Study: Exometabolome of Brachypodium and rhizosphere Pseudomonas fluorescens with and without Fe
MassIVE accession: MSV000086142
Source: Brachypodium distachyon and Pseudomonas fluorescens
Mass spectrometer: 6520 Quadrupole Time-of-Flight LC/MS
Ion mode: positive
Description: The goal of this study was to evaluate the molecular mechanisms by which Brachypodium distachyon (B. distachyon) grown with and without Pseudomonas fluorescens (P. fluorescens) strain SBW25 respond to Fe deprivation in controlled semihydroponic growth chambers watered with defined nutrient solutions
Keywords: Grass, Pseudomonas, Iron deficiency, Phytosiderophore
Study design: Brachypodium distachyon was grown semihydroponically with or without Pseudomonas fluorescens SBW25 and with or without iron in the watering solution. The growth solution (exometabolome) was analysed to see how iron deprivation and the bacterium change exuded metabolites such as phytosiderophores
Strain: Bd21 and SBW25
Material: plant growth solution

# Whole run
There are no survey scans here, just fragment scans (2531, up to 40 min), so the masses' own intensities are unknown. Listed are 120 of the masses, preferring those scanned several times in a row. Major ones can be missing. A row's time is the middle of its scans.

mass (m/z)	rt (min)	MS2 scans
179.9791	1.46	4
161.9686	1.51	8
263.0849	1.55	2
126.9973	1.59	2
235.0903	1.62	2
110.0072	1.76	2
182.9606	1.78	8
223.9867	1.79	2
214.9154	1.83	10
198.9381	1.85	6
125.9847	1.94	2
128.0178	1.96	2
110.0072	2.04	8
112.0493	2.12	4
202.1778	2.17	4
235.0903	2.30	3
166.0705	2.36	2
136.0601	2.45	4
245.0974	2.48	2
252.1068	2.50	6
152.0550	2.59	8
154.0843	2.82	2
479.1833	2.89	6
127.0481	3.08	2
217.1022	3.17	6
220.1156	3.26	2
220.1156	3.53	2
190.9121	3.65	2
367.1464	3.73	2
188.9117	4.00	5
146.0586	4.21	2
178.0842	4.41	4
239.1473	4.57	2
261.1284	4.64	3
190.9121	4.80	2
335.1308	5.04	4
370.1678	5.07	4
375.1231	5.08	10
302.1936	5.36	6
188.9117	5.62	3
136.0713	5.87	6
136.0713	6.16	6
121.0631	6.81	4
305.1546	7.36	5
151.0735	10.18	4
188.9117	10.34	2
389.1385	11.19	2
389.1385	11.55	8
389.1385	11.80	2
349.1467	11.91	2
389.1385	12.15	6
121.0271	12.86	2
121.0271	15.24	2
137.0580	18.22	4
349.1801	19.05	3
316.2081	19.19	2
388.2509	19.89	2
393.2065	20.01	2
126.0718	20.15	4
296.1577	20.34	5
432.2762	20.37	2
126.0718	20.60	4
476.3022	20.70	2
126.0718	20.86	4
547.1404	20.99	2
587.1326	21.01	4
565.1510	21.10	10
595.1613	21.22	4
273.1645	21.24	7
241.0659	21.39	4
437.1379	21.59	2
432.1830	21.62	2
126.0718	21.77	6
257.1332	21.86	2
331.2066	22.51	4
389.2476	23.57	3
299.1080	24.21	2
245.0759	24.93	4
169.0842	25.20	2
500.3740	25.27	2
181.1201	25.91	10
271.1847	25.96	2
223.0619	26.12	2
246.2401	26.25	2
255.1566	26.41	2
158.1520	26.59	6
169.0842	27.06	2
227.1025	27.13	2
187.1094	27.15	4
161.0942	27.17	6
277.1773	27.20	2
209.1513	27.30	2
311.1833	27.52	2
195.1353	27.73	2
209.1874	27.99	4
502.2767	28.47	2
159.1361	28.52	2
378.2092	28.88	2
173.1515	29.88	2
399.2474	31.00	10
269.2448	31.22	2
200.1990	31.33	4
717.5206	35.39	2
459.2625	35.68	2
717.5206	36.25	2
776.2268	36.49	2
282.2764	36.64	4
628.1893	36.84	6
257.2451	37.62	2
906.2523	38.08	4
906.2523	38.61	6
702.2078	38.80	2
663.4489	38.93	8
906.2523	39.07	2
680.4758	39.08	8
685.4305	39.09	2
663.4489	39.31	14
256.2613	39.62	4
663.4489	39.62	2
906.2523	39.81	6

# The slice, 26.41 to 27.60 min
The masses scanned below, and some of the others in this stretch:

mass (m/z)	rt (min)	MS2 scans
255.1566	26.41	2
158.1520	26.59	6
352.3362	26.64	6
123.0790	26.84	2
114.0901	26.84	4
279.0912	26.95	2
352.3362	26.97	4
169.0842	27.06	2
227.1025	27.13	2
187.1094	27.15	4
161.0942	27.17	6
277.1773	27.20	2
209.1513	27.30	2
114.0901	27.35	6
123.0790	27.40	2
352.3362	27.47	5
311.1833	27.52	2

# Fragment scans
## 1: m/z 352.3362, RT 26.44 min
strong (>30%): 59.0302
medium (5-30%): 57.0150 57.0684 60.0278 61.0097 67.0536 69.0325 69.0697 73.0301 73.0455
Fragments with one fitting formula: 69.0697 C5H9+, 67.0536 C5H7+, 57.0684 C4H9+.

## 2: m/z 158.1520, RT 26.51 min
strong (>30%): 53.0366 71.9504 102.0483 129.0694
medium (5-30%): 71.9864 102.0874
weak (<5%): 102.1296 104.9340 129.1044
Best ion formula, uncertain: C9H20NO+. This scan alone may not settle the call. Some main peaks are unassigned, so the spectrum may be mixed.

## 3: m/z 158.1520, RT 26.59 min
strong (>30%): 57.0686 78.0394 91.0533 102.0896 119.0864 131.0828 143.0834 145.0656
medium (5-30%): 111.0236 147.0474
Ion formula C9H20NO+; adduct and structure open. This scan alone may not settle the call. Some main peaks are unassigned, so the spectrum may be mixed.

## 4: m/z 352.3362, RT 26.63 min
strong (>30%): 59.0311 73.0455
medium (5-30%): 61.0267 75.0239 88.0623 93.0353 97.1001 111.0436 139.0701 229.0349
Fragments with one fitting formula: 111.0436 C6H7O2+, 97.1001 C7H13+.

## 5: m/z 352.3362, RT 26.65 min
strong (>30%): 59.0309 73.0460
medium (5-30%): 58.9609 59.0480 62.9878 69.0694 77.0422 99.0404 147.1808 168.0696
Fragments with one fitting formula: 69.0694 C5H9+, 59.0480 C3H7O+.

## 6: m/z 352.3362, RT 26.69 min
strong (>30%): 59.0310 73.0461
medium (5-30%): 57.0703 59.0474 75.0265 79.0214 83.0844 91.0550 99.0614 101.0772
Fragments with one fitting formula: 83.0844 C6H11+, 57.0703 C4H9+.

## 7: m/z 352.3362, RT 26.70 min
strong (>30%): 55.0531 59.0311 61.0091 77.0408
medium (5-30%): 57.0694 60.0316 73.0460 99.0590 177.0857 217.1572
Fragments with one fitting formula: 57.0694 C4H9+, 55.0531 C4H7+.

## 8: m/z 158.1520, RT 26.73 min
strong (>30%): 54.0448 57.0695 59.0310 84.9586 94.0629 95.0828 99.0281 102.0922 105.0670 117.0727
Best ion formula, uncertain: C9H20NO+. This scan alone may not settle the call. Some main peaks are unassigned, so the spectrum may be mixed.

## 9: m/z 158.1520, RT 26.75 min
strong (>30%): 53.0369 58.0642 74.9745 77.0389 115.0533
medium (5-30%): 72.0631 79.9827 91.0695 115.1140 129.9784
Best ion formula, uncertain: C9H20NO+. This scan alone may not settle the call. Some main peaks are unassigned, so the spectrum may be mixed.

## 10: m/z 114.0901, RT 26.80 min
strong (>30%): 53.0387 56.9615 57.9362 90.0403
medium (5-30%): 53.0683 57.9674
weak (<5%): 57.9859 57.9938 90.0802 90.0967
Best ion formula, uncertain: C6H12NO+. Some main peaks are unassigned, so the spectrum may be mixed.

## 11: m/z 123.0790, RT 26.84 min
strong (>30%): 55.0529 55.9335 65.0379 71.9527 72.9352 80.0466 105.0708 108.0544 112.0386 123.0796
Best ion formula, uncertain: C8H11O+. Some main peaks are unassigned, so the spectrum may be mixed.

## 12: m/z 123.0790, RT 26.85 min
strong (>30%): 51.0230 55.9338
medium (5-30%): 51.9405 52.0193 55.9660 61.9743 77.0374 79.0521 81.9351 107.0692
Ion formula C8H11O+; adduct and structure open. This scan alone may not settle the call. Some main peaks are unassigned, so the spectrum may be mixed.

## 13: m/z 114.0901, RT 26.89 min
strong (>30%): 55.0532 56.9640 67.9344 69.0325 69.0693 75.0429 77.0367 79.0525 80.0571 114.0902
Ion formula C6H12NO+; adduct and structure open.

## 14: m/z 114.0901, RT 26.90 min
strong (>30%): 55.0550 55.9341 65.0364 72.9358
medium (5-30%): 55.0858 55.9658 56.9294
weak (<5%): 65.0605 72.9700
Ion formula C6H12NO+; adduct and structure open. This scan alone may not settle the call. Some main peaks are unassigned, so the spectrum may be mixed.

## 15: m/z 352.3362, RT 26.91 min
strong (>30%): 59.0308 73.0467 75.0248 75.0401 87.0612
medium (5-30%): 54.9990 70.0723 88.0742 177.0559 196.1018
Fragments with one fitting formula: 88.0742 C4H10NO+.

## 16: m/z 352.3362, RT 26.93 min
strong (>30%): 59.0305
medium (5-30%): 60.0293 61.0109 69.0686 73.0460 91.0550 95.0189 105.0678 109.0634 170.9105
Fragments with one fitting formula: 69.0686 C5H9+.

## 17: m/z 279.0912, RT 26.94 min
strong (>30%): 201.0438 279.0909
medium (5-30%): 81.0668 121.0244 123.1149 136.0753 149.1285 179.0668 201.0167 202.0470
Tentatively Triphenylphosphine oxide, O=P(c1ccccc1)(c1ccccc1)c1ccccc1 (C18H15OP, [M+H]+).

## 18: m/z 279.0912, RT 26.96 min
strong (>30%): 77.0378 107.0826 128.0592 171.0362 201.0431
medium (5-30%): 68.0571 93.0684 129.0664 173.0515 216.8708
Ion formula C18H16OP+; adduct and structure open. Some main peaks are unassigned, so the spectrum may be mixed.

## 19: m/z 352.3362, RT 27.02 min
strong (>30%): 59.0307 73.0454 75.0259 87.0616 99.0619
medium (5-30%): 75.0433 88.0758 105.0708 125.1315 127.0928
Fragments with one fitting formula: 125.1315 C9H17+, 88.0758 C4H10NO+, 75.0433 C3H7O2+.

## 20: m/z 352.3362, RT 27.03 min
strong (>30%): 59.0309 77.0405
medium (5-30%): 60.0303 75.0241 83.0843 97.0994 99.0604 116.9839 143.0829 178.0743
Fragments with one fitting formula: 97.0994 C7H13+, 83.0843 C6H11+.

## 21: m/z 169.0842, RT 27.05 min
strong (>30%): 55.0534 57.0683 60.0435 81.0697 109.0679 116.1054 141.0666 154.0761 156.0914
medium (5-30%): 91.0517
C9H13O3+; most likely C9H12O3 as [M+H]+. No structure assigned. Some main peaks are unassigned, so the spectrum may be mixed.

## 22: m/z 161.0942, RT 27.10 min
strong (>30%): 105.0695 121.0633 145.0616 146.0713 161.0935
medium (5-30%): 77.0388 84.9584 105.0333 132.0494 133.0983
Best ion formula, uncertain: C11H13O+. This scan alone may not settle the call.
Peaks: 77.0388 C6H5+; 105.0333 C7H5O+; 105.0695 C8H9+; 121.0633 C8H9O+; 146.0713 C10H10O+•; 161.0935 C11H13O+ precursor

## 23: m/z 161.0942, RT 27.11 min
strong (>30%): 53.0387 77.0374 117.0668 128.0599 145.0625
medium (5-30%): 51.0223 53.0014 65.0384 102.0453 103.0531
Best ion formula, uncertain: C11H13O+.
Peaks: 51.0223 C4H3+; 53.0014 C3HO+; 53.0387 C4H5+; 65.0384 C5H5+; 77.0374 C6H5+; 102.0453 C8H6+•; 103.0531 C8H7+; 145.0625 C10H9O+

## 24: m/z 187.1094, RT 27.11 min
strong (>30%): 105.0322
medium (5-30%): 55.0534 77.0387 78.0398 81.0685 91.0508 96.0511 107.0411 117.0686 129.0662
C13H15O+; most likely C13H14O as [M+H]+. No structure assigned. This scan alone may not settle the call.
Peaks: 55.0534 C4H7+; 77.0387 C6H5+; 81.0685 C6H9+; 105.0322 C7H5O+; 117.0686 C9H9+

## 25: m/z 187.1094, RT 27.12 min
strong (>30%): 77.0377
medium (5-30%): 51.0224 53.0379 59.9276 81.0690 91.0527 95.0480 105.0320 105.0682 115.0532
Best ion formula, uncertain: C13H15O+.
Ranked candidates for C13H14O [M+H]+: 0.11 cyclohexen-1-yl(phenyl)methanone, O=C(C1=CCCCC1)c1ccccc1; 0.03 (2-methylcyclopenten-1-yl)-phenylmethanone, CC1=C(C(=O)c2ccccc2)CCC1; 0.86 not listed
Peaks: 51.0224 C4H3+; 53.0379 C4H5+; 77.0377 C6H5+; 81.0690 C6H9+; 91.0527 C7H7+; 95.0480 C6H7O+; 105.0320 C7H5O+; 105.0682 C8H9+; 115.0532 C9H7+

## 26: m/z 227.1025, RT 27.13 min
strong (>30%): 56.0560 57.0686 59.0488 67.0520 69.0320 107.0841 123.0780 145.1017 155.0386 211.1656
C13H16NaO2+; most likely C13H16O2 as [M+Na]+. No structure assigned. This scan alone may not settle the call.
Ranked candidates for C13H16O2 [M+Na]+: 0.15 Phenethyl senecioate, CC(C)=CC(=O)OCCc1ccccc1; 0.08 3-Hexenyl benzoate, CCC=CCCOC(=O)c1ccccc1; 0.08 Benzyl 2,3-dimethyl-2-butenoate, CC(C)=C(C)C(=O)OCc1ccccc1; 0.04 1-phenylheptane-1,2-dione, CCCCCC(=O)C(=O)c1ccccc1; 0.03 2'-oxosattabacin, CC(C)CC(=O)C(O)=Cc1ccccc1; 0.62 not listed
Peaks: 57.0686 C4H9+; 59.0488 C3H7O+; 69.0320 C4H5O+; 107.0841 C8H11+; 123.0780 C6H12NaO+

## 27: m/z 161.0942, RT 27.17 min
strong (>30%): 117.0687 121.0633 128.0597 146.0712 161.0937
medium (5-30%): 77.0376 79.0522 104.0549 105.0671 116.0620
Best ion formula, uncertain: C11H13O+.
Peaks: 77.0376 C6H5+; 116.0620 C9H8+•; 117.0687 C9H9+; 121.0633 C8H9O+; 146.0712 C10H10O+•; 161.0937 C11H13O+ precursor

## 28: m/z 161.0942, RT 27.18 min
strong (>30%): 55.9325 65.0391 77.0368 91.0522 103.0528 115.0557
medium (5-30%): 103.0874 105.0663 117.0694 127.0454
Best ion formula, uncertain: C11H13O+. This scan alone may not settle the call.

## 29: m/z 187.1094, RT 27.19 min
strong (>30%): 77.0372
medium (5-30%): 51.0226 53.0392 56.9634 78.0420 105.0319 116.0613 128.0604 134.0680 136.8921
Best ion formula, uncertain: C13H15O+.
Ranked candidates for C13H14O [M+H]+: 0.11 cyclohexen-1-yl(phenyl)methanone, O=C(C1=CCCCC1)c1ccccc1; 0.03 (2-methylcyclopenten-1-yl)-phenylmethanone, CC1=C(C(=O)c2ccccc2)CCC1; 0.86 not listed
Peaks: 51.0226 C4H3+; 77.0372 C6H5+; 105.0319 C7H5O+; 116.0613 C9H8+•; 128.0604 C10H8+•

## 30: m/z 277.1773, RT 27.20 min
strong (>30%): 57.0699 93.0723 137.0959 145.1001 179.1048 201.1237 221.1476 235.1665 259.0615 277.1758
Best ion formula, uncertain: C17H25O3+.
Peaks: 57.0699 C4H9+; 137.0959 C9H13O+; 145.1001 C11H13+; 179.1048 C11H15O2+; 235.1665 C15H23O2+; 277.1758 C17H25O3+ precursor

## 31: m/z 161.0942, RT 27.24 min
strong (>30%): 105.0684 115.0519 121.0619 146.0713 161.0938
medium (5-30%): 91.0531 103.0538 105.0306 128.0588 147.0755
Best ion formula, uncertain: C11H13O+. This scan alone may not settle the call.

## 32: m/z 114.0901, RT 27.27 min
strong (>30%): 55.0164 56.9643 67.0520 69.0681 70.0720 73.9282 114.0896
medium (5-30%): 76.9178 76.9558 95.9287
Best ion formula, uncertain: C6H12NO+. Some main peaks are unassigned, so the spectrum may be mixed.

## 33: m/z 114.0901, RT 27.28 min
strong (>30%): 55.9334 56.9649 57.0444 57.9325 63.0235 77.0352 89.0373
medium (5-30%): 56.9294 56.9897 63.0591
Best ion formula, uncertain: C6H12NO+. This scan alone may not settle the call. Some main peaks are unassigned, so the spectrum may be mixed.

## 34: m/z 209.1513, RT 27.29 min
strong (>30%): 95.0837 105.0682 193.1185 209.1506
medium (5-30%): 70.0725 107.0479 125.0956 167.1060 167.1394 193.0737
Ion formula C13H21O2+; adduct and structure open.

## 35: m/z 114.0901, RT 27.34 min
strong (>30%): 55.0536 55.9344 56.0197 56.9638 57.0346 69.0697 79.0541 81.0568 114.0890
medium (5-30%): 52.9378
C6H12NO+; most likely C6H11NO as [M+H]+. No structure assigned.
Ranked candidates for C6H11NO [M+H]+: 0.17 Caprolactam, OC1=NCCCCC1; 0.04 4-aminohex-5-en-3-one, C=CC(N)C(=O)CC; 0.79 not listed
Peaks: 55.0536 C4H7+; 69.0697 C5H9+; 79.0541 C6H7+

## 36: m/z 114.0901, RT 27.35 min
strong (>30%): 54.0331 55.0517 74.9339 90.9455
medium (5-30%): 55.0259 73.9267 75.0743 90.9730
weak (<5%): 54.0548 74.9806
C6H12NO+; most likely C6H11NO as [M+H]+. No structure assigned. Some main peaks are unassigned, so the spectrum may be mixed.

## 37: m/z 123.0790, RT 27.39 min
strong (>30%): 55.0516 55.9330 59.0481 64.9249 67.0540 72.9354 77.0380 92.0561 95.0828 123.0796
Ion formula C8H11O+; adduct and structure open. This scan alone may not settle the call. Some main peaks are unassigned, so the spectrum may be mixed.

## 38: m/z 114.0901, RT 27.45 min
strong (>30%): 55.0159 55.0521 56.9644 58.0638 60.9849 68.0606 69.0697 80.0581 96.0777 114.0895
C6H12NO+; most likely C6H11NO as [M+H]+. No structure assigned.

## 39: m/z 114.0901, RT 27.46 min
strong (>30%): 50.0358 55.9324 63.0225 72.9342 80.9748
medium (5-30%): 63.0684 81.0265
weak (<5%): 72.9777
Best ion formula, uncertain: C6H12NO+. This scan alone may not settle the call. Some main peaks are unassigned, so the spectrum may be mixed.

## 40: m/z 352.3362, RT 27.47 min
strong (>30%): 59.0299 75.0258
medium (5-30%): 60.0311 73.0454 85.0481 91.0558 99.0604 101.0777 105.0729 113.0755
Unknown.

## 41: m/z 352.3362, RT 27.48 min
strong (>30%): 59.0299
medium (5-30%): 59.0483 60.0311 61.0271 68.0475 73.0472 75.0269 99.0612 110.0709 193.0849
Fragments with one fitting formula: 61.0271 C2H5O2+, 59.0483 C3H7O+.

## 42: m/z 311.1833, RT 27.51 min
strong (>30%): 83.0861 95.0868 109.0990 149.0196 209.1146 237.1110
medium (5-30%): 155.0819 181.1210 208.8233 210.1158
Not annotated.

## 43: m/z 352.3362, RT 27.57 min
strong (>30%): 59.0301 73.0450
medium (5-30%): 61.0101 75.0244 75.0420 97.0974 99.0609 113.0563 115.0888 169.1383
Unknown.

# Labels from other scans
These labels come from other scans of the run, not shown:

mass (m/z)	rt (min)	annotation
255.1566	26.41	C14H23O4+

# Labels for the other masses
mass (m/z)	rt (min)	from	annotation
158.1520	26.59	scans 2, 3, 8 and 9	tentatively C9H20NO+ (the spectrum may be mixed)
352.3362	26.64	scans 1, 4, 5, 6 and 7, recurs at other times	unknown (perhaps background, or a peak's tail)
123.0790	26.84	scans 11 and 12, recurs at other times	tentatively C8H11O+ (the spectrum may be mixed) (perhaps background, or a peak's tail)
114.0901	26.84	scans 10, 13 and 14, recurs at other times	tentatively C6H12NO+ (the spectrum may be mixed) (perhaps background, or a peak's tail)
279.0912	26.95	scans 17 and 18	tentatively Triphenylphosphine oxide, C18H15OP [M+H]+, usually a lab contaminant
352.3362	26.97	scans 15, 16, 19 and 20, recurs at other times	unknown (perhaps background, or a peak's tail)
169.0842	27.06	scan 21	probably C9H12O3 [M+H]+ (the spectrum may be mixed)
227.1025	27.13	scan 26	probably C13H16O2 [M+Na]+
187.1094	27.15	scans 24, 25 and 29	probably C13H14O [M+H]+
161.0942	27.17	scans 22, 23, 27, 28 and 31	tentatively C11H13O+
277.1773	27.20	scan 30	tentatively C17H25O3+
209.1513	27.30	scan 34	probably C13H21O2+
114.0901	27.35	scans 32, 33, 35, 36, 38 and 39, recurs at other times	probably C6H11NO [M+H]+ (perhaps background, or a peak's tail)
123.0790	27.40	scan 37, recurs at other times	probably C8H11O+ (the spectrum may be mixed) (perhaps background, or a peak's tail)
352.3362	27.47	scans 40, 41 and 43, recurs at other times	unknown (perhaps background, or a peak's tail)
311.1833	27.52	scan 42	unknown